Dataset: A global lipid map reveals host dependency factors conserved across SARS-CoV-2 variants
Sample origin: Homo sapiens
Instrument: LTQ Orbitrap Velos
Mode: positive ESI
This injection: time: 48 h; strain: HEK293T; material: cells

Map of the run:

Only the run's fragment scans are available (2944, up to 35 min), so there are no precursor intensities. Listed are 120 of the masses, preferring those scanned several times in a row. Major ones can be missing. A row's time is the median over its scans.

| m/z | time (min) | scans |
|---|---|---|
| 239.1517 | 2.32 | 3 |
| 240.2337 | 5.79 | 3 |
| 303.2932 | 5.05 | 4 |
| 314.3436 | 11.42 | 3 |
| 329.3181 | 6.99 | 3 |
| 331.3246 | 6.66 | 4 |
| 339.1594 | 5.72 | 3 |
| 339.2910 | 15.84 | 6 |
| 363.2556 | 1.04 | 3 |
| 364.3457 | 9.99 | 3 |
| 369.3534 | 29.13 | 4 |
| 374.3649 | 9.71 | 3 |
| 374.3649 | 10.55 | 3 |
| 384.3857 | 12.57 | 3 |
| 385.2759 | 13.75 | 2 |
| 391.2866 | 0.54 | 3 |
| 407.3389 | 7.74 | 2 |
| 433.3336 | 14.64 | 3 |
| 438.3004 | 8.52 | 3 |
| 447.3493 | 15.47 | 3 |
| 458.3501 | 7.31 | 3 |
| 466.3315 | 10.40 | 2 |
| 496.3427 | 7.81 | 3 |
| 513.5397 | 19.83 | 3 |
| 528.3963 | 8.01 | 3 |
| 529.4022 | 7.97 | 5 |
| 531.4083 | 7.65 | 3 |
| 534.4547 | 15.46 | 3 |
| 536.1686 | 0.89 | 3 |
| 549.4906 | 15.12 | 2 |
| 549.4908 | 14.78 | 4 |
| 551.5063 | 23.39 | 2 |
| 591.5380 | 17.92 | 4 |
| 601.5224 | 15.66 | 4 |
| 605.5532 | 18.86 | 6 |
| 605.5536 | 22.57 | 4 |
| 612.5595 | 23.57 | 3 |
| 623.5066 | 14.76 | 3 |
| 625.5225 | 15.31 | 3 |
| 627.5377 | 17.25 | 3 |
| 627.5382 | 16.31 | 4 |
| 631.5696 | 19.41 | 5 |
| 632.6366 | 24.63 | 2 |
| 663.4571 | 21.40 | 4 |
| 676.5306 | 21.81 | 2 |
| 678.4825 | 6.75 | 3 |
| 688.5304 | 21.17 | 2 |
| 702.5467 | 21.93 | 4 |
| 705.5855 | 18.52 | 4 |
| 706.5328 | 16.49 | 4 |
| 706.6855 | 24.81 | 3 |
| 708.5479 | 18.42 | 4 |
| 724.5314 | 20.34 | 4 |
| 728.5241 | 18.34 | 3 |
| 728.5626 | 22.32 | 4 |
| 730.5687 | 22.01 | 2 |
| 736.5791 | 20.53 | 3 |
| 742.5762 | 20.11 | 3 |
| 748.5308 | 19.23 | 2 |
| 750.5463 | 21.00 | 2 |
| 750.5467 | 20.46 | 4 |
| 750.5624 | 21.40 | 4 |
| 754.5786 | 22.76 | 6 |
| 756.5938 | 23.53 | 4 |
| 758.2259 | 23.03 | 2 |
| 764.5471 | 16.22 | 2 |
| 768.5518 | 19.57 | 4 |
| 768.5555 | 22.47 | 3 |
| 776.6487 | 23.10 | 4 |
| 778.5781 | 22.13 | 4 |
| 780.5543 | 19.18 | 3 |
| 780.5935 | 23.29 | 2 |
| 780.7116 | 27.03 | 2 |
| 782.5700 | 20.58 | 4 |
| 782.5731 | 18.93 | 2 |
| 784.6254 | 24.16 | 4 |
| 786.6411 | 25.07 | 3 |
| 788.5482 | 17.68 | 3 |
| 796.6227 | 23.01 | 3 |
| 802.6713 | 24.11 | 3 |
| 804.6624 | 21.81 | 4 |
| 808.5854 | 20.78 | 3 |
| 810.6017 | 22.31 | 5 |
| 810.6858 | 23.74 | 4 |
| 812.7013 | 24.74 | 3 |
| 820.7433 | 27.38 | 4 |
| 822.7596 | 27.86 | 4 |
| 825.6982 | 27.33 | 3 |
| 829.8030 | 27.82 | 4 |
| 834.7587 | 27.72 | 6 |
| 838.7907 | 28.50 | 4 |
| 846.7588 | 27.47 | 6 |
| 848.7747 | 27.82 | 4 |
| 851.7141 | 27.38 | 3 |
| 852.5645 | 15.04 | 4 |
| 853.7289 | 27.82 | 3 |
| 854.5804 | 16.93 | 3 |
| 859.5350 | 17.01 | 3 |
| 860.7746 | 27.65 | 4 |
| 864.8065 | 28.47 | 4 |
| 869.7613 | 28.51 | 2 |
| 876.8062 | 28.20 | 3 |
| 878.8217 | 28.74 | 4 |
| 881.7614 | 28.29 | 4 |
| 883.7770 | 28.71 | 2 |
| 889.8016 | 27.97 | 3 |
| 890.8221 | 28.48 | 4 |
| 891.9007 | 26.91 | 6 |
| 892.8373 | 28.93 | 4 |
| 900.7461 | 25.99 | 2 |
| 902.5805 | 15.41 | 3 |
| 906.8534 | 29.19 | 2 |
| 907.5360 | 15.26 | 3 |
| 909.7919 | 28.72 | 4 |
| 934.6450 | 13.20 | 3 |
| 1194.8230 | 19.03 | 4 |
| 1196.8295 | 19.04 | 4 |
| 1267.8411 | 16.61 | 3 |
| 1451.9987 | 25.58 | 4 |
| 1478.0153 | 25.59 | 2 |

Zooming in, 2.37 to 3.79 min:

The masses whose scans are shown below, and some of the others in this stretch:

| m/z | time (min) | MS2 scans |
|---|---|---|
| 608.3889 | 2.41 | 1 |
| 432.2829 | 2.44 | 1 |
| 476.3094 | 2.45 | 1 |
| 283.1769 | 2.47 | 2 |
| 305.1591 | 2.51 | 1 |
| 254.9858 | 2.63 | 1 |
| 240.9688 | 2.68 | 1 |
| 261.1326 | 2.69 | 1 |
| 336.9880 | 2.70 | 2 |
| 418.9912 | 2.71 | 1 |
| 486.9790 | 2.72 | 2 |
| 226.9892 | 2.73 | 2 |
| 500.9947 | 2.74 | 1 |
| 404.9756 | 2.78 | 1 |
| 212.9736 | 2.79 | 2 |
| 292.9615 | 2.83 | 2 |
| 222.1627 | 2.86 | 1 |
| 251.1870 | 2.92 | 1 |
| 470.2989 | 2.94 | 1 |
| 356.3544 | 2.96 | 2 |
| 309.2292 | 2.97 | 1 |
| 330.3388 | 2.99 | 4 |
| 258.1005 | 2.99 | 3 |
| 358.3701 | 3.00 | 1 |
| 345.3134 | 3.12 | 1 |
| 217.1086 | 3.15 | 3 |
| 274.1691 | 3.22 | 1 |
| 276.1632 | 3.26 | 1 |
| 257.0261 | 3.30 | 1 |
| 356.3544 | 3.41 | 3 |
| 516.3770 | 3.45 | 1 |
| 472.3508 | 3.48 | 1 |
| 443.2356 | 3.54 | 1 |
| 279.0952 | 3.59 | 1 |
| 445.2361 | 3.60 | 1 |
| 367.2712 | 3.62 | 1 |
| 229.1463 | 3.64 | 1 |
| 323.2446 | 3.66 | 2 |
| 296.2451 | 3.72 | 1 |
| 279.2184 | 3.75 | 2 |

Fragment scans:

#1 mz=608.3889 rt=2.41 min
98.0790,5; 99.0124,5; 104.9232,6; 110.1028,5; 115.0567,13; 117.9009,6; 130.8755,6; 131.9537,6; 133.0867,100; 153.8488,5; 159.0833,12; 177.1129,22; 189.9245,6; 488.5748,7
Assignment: Likely HO-PEG13-OH, OCCOCCOCCOCCOCCOCCOCCOCCOCCOCCOCCOCCOCCO (C26H54O14, [M+NH4]+). (p = 0.78). Likely class: Organooxygen compounds.
Fragment ions: 133.0867 C6H13O3+ | 177.1129 C8H17O4+
Ranked candidates for C26H54O14 [M+NH4]+: 0.78 HO-PEG13-OH, OCCOCCOCCOCCOCCOCCOCCOCCOCCOCCOCCOCCOCCO | 0.22 not listed

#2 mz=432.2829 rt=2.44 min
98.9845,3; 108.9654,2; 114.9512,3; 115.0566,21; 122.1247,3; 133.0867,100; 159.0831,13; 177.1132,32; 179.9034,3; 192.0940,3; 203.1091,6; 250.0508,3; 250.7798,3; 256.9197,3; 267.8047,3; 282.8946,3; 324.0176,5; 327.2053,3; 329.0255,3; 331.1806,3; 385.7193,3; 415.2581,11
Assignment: Likely Nonaethylene glycol, OCCOCCOCCOCCOCCOCCOCCOCCOCCO (C18H38O10, [M+NH4]+). (p = 0.77). Likely class: Organooxygen compounds.
Fragment ions: 133.0867 C6H13O3+ | 177.1132 C8H17O4+
Ranked candidates for C18H38O10 [M+NH4]+: 0.77 Nonaethylene glycol, OCCOCCOCCOCCOCCOCCOCCOCCOCCO | 0.23 not listed

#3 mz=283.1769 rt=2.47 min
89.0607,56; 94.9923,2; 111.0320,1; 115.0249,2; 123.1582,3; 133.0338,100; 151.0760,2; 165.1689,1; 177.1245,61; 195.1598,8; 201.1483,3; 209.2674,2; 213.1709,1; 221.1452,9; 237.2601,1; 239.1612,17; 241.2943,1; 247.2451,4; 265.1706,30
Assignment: The ion is C12H27O7+. A better scan would help confirm this.

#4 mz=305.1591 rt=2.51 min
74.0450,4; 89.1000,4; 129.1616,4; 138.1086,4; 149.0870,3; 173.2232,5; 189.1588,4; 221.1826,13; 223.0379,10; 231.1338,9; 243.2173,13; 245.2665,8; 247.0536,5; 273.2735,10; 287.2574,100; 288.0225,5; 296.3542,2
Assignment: The ion is C12H26NaO7+. Another ion of the same compound would help confirm this. Much of the strong signal is not assigned to this ion.

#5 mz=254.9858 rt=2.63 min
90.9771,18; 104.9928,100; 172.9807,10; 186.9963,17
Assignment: Likely salt cluster ion: C5H7O6Na4+. (p = 0.97)

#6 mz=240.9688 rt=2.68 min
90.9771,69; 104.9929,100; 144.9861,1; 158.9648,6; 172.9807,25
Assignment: Likely salt cluster ion: C4H5O6Na4+. (p = 0.97)

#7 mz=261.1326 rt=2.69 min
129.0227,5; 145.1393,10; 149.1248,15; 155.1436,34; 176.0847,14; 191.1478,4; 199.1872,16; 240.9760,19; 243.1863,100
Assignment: Tentative composition C10H22NaO6+. A better scan would help confirm this. Much of the strong signal is not assigned to this ion.

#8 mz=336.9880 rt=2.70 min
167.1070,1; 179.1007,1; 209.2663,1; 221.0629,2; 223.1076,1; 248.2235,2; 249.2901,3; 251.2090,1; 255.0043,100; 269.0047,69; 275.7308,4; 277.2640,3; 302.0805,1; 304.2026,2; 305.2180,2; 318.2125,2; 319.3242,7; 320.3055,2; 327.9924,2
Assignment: Reads as inorganic or metal-containing ion. A better scan would help confirm this. (p = 0.78)

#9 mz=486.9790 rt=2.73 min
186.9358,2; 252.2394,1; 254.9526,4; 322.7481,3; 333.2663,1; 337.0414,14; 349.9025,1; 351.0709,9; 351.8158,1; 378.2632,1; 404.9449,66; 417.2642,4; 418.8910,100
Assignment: Likely salt cluster ion: C10H12O10F3Na6+. A better scan would help confirm this. (p = 0.76)

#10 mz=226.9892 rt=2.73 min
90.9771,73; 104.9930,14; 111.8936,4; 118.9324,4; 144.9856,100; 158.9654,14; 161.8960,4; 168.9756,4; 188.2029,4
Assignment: Reads as inorganic or metal-containing ion. (p = 0.80)

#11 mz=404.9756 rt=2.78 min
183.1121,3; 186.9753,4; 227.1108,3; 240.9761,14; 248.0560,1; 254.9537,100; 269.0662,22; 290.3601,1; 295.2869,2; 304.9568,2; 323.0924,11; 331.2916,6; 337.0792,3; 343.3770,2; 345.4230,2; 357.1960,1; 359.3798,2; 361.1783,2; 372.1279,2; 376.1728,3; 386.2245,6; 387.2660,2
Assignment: Likely salt cluster ion: C8H9O8F3Na5+. A better scan would help confirm this. (p = 0.92)

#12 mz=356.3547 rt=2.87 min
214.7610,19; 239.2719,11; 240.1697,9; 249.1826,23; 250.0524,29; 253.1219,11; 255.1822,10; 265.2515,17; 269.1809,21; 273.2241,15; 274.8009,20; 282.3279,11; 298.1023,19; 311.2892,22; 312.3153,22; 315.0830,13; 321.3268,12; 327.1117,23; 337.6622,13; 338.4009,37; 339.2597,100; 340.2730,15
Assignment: Tentative composition C22H46NO2+. A better scan would help confirm this. Much of the strong signal is not assigned to this ion.

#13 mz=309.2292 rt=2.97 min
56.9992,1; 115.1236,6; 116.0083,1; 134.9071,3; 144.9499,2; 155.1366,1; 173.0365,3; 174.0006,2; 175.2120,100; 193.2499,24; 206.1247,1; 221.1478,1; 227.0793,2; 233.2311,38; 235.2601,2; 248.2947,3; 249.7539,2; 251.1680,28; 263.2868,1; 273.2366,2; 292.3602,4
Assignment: Tentative composition C15H33O6+. A better scan would help confirm this.

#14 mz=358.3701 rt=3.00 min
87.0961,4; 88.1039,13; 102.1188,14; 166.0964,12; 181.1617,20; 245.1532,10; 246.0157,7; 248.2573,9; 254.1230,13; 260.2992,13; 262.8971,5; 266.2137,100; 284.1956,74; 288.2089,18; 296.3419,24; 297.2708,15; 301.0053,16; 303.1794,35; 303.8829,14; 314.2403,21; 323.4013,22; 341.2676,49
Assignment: Tentative composition C22H48NO2+. Much of the strong signal is not assigned to this ion.

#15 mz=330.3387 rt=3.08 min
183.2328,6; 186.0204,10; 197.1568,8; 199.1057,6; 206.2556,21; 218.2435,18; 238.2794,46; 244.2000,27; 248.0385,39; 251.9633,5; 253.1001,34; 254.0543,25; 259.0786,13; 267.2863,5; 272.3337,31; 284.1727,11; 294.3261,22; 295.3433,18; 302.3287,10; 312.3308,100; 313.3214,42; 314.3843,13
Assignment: Tentative composition C20H44NO2+. Much of the strong signal is not assigned to this ion.

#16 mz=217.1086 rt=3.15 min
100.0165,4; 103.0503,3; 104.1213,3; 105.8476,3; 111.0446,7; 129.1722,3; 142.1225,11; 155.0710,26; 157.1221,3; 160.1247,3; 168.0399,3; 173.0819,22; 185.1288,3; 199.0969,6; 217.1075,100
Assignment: Low-mass fragments fit 173.0819 C8H13O4+, 155.0710 C8H11O3+, 111.0446 C6H7O2+. No confident formula. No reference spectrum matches.

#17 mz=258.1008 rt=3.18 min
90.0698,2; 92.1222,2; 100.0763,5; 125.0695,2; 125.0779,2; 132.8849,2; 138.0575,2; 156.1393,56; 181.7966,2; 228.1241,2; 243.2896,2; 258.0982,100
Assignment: Low-mass fragments fit 100.0763 C5H10NO+. No confident formula. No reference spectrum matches.

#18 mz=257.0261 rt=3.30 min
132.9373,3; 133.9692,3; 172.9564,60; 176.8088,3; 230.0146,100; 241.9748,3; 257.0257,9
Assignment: Tentative composition C11H11Cl2N2O+. A better scan would help confirm this. (p = 0.68).
Fragment ions: 172.9564 C7H3Cl2O+ (loss of C4H8N2) | 230.0146 C10H10Cl2NO+ (loss of HCN) | 257.0257 C11H11Cl2N2O+ (precursor)

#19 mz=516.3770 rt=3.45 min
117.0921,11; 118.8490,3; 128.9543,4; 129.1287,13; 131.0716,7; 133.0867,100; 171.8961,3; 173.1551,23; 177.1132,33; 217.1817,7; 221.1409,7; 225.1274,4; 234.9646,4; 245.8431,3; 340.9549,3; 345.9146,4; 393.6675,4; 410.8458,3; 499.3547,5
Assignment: Tentatively CCCCCCOCCOCCOCCOCCOCCOCCOCCOCCOCCO (C24H50O10, [M+NH4]+). (p = 0.61). Likely class: Organooxygen compounds.
Fragment ions: 117.0921 C6H13O2+ | 129.1287 C8H17O+ | 131.0716 C6H11O3+ | 133.0867 C6H13O3+ | 173.1551 C10H21O2+ | 177.1132 C8H17O4+ | 217.1817 C12H25O3+
Ranked candidates for C24H50O10 [M+NH4]+: 0.61 CCCCCCOCCOCCOCCOCCOCCOCCOCCOCCOCCO | 0.03 CCC(C)CCOCCOCCOCCOCCOCCOCCOCCOCCOCCO (in silico) | 0.36 not listed

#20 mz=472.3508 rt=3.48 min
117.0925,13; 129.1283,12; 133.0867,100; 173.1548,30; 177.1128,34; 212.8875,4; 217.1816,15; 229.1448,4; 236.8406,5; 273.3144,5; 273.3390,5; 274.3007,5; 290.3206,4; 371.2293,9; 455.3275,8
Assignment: Tentatively CCCCCCOCCOCCOCCOCCOCCOCCOCCOCCO (C22H46O9, [M+NH4]+). (p = 0.65). Likely class: Organooxygen compounds.
Fragment ions: 117.0925 C6H13O2+ | 129.1283 C8H17O+ | 133.0867 C6H13O3+ | 173.1548 C10H21O2+ | 177.1128 C8H17O4+ | 217.1816 C12H25O3+ | 229.1448 C12H21O4+ | 371.2293 C16H35O9+
Ranked candidates for C22H46O9 [M+NH4]+: 0.65 CCCCCCOCCOCCOCCOCCOCCOCCOCCOCCO | 0.08 CCC(C)CCOCCOCCOCCOCCOCCOCCOCCOCCO | 0.27 not listed

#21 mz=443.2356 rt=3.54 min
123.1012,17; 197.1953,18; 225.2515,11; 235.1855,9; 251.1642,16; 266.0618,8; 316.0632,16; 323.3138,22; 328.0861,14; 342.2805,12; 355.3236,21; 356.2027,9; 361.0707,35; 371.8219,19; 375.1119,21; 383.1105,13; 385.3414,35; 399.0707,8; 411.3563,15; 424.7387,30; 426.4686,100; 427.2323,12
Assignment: Tentative composition C28H31N2O3+. Much of the strong signal is not assigned to this ion.

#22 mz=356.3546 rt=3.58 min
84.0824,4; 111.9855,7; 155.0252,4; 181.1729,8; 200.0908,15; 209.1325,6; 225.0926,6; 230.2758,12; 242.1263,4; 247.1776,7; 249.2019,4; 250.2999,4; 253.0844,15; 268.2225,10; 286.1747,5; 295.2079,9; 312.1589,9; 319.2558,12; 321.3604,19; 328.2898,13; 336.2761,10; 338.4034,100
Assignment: Tentative composition C22H46NO2+. Much of the strong signal is not assigned to this ion.

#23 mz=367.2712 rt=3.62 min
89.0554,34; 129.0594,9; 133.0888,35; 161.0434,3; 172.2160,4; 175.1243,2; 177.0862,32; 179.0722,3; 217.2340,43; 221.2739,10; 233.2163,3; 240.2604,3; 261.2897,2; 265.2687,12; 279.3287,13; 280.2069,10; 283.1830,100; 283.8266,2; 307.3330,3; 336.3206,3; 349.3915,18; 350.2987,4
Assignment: The ion is C18H39O7+. A better scan would help confirm this. Much of the strong signal is not assigned to this ion.

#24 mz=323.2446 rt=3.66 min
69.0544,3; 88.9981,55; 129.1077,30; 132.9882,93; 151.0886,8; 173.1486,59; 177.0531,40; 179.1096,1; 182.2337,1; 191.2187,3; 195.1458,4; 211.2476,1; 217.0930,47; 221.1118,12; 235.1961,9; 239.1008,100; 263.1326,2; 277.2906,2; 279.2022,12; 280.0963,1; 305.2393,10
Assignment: The ion is C16H35O6+. A better scan would help confirm this. Much of the strong signal is not assigned to this ion.

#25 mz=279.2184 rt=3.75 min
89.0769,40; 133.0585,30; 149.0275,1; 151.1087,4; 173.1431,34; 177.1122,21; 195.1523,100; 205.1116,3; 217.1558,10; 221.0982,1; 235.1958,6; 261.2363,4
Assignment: The ion is C14H31O5+. A better scan would help confirm this. Much of the strong signal is not assigned to this ion.

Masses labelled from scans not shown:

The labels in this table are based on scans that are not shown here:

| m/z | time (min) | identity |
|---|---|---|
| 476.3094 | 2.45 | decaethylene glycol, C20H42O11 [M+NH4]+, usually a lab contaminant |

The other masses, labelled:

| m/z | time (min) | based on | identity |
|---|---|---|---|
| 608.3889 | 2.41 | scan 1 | likely HO-PEG13-OH, C26H54O14 [M+NH4]+, usually a lab contaminant |
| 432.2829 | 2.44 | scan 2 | likely Nonaethylene glycol, C18H38O10 [M+NH4]+, usually a lab contaminant |
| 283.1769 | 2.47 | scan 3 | probably C12H27O7+ |
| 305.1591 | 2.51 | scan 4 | probably C12H26NaO7+ (the spectrum may be mixed) |
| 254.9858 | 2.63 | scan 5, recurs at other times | probably a salt cluster ion (perhaps background, or a peak's tail) |
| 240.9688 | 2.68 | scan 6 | probably a salt cluster ion |
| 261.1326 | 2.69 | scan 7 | tentatively C10H22NaO6+ (the spectrum may be mixed) |
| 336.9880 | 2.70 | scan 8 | probably an inorganic or metal-containing ion |
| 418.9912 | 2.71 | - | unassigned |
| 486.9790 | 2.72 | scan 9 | probably a salt cluster ion |
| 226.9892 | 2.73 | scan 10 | probably an inorganic or metal-containing ion |
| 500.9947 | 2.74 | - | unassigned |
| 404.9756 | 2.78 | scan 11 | probably a salt cluster ion |
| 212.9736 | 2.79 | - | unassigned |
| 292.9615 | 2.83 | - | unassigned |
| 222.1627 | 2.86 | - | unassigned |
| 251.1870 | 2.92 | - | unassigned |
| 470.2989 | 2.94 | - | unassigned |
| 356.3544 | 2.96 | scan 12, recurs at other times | tentatively C22H46NO2+ (the spectrum may be mixed) (perhaps background, or a peak's tail) |
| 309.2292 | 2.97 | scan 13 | tentatively C15H33O6+ |
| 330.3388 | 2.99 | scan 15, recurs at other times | tentatively C20H44NO2+ (the spectrum may be mixed) (perhaps background, or a peak's tail) |
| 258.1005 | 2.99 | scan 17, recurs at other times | unassigned (perhaps background, or a peak's tail) |
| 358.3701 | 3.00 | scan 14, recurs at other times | tentatively C22H48NO2+ (the spectrum may be mixed) (perhaps background, or a peak's tail) |
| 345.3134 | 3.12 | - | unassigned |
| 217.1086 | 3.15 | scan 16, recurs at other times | unassigned (perhaps background, or a peak's tail) |
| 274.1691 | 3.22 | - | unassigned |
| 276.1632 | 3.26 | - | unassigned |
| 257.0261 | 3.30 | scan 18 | tentatively C11H11Cl2N2O+ |
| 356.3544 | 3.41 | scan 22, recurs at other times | tentatively C22H46NO2+ (the spectrum may be mixed) (perhaps background, or a peak's tail) |
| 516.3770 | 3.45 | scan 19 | tentatively CCCCCCOCCOCCOCCOCCOCCOCCOCCOCCOCCO, C24H50O10 [M+NH4]+, usually a lab contaminant |
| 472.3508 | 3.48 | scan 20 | tentatively CCCCCCOCCOCCOCCOCCOCCOCCOCCOCCO, C22H46O9 [M+NH4]+, usually a lab contaminant |
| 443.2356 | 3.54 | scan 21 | tentatively C28H31N2O3+ (the spectrum may be mixed) |
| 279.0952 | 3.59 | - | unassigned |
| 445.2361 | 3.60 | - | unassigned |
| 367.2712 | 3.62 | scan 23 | probably C18H39O7+ (the spectrum may be mixed) |
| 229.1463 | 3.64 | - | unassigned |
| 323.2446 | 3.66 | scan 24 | probably C16H35O6+ (the spectrum may be mixed) |
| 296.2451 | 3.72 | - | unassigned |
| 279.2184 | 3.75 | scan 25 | probably C14H31O5+ (the spectrum may be mixed) |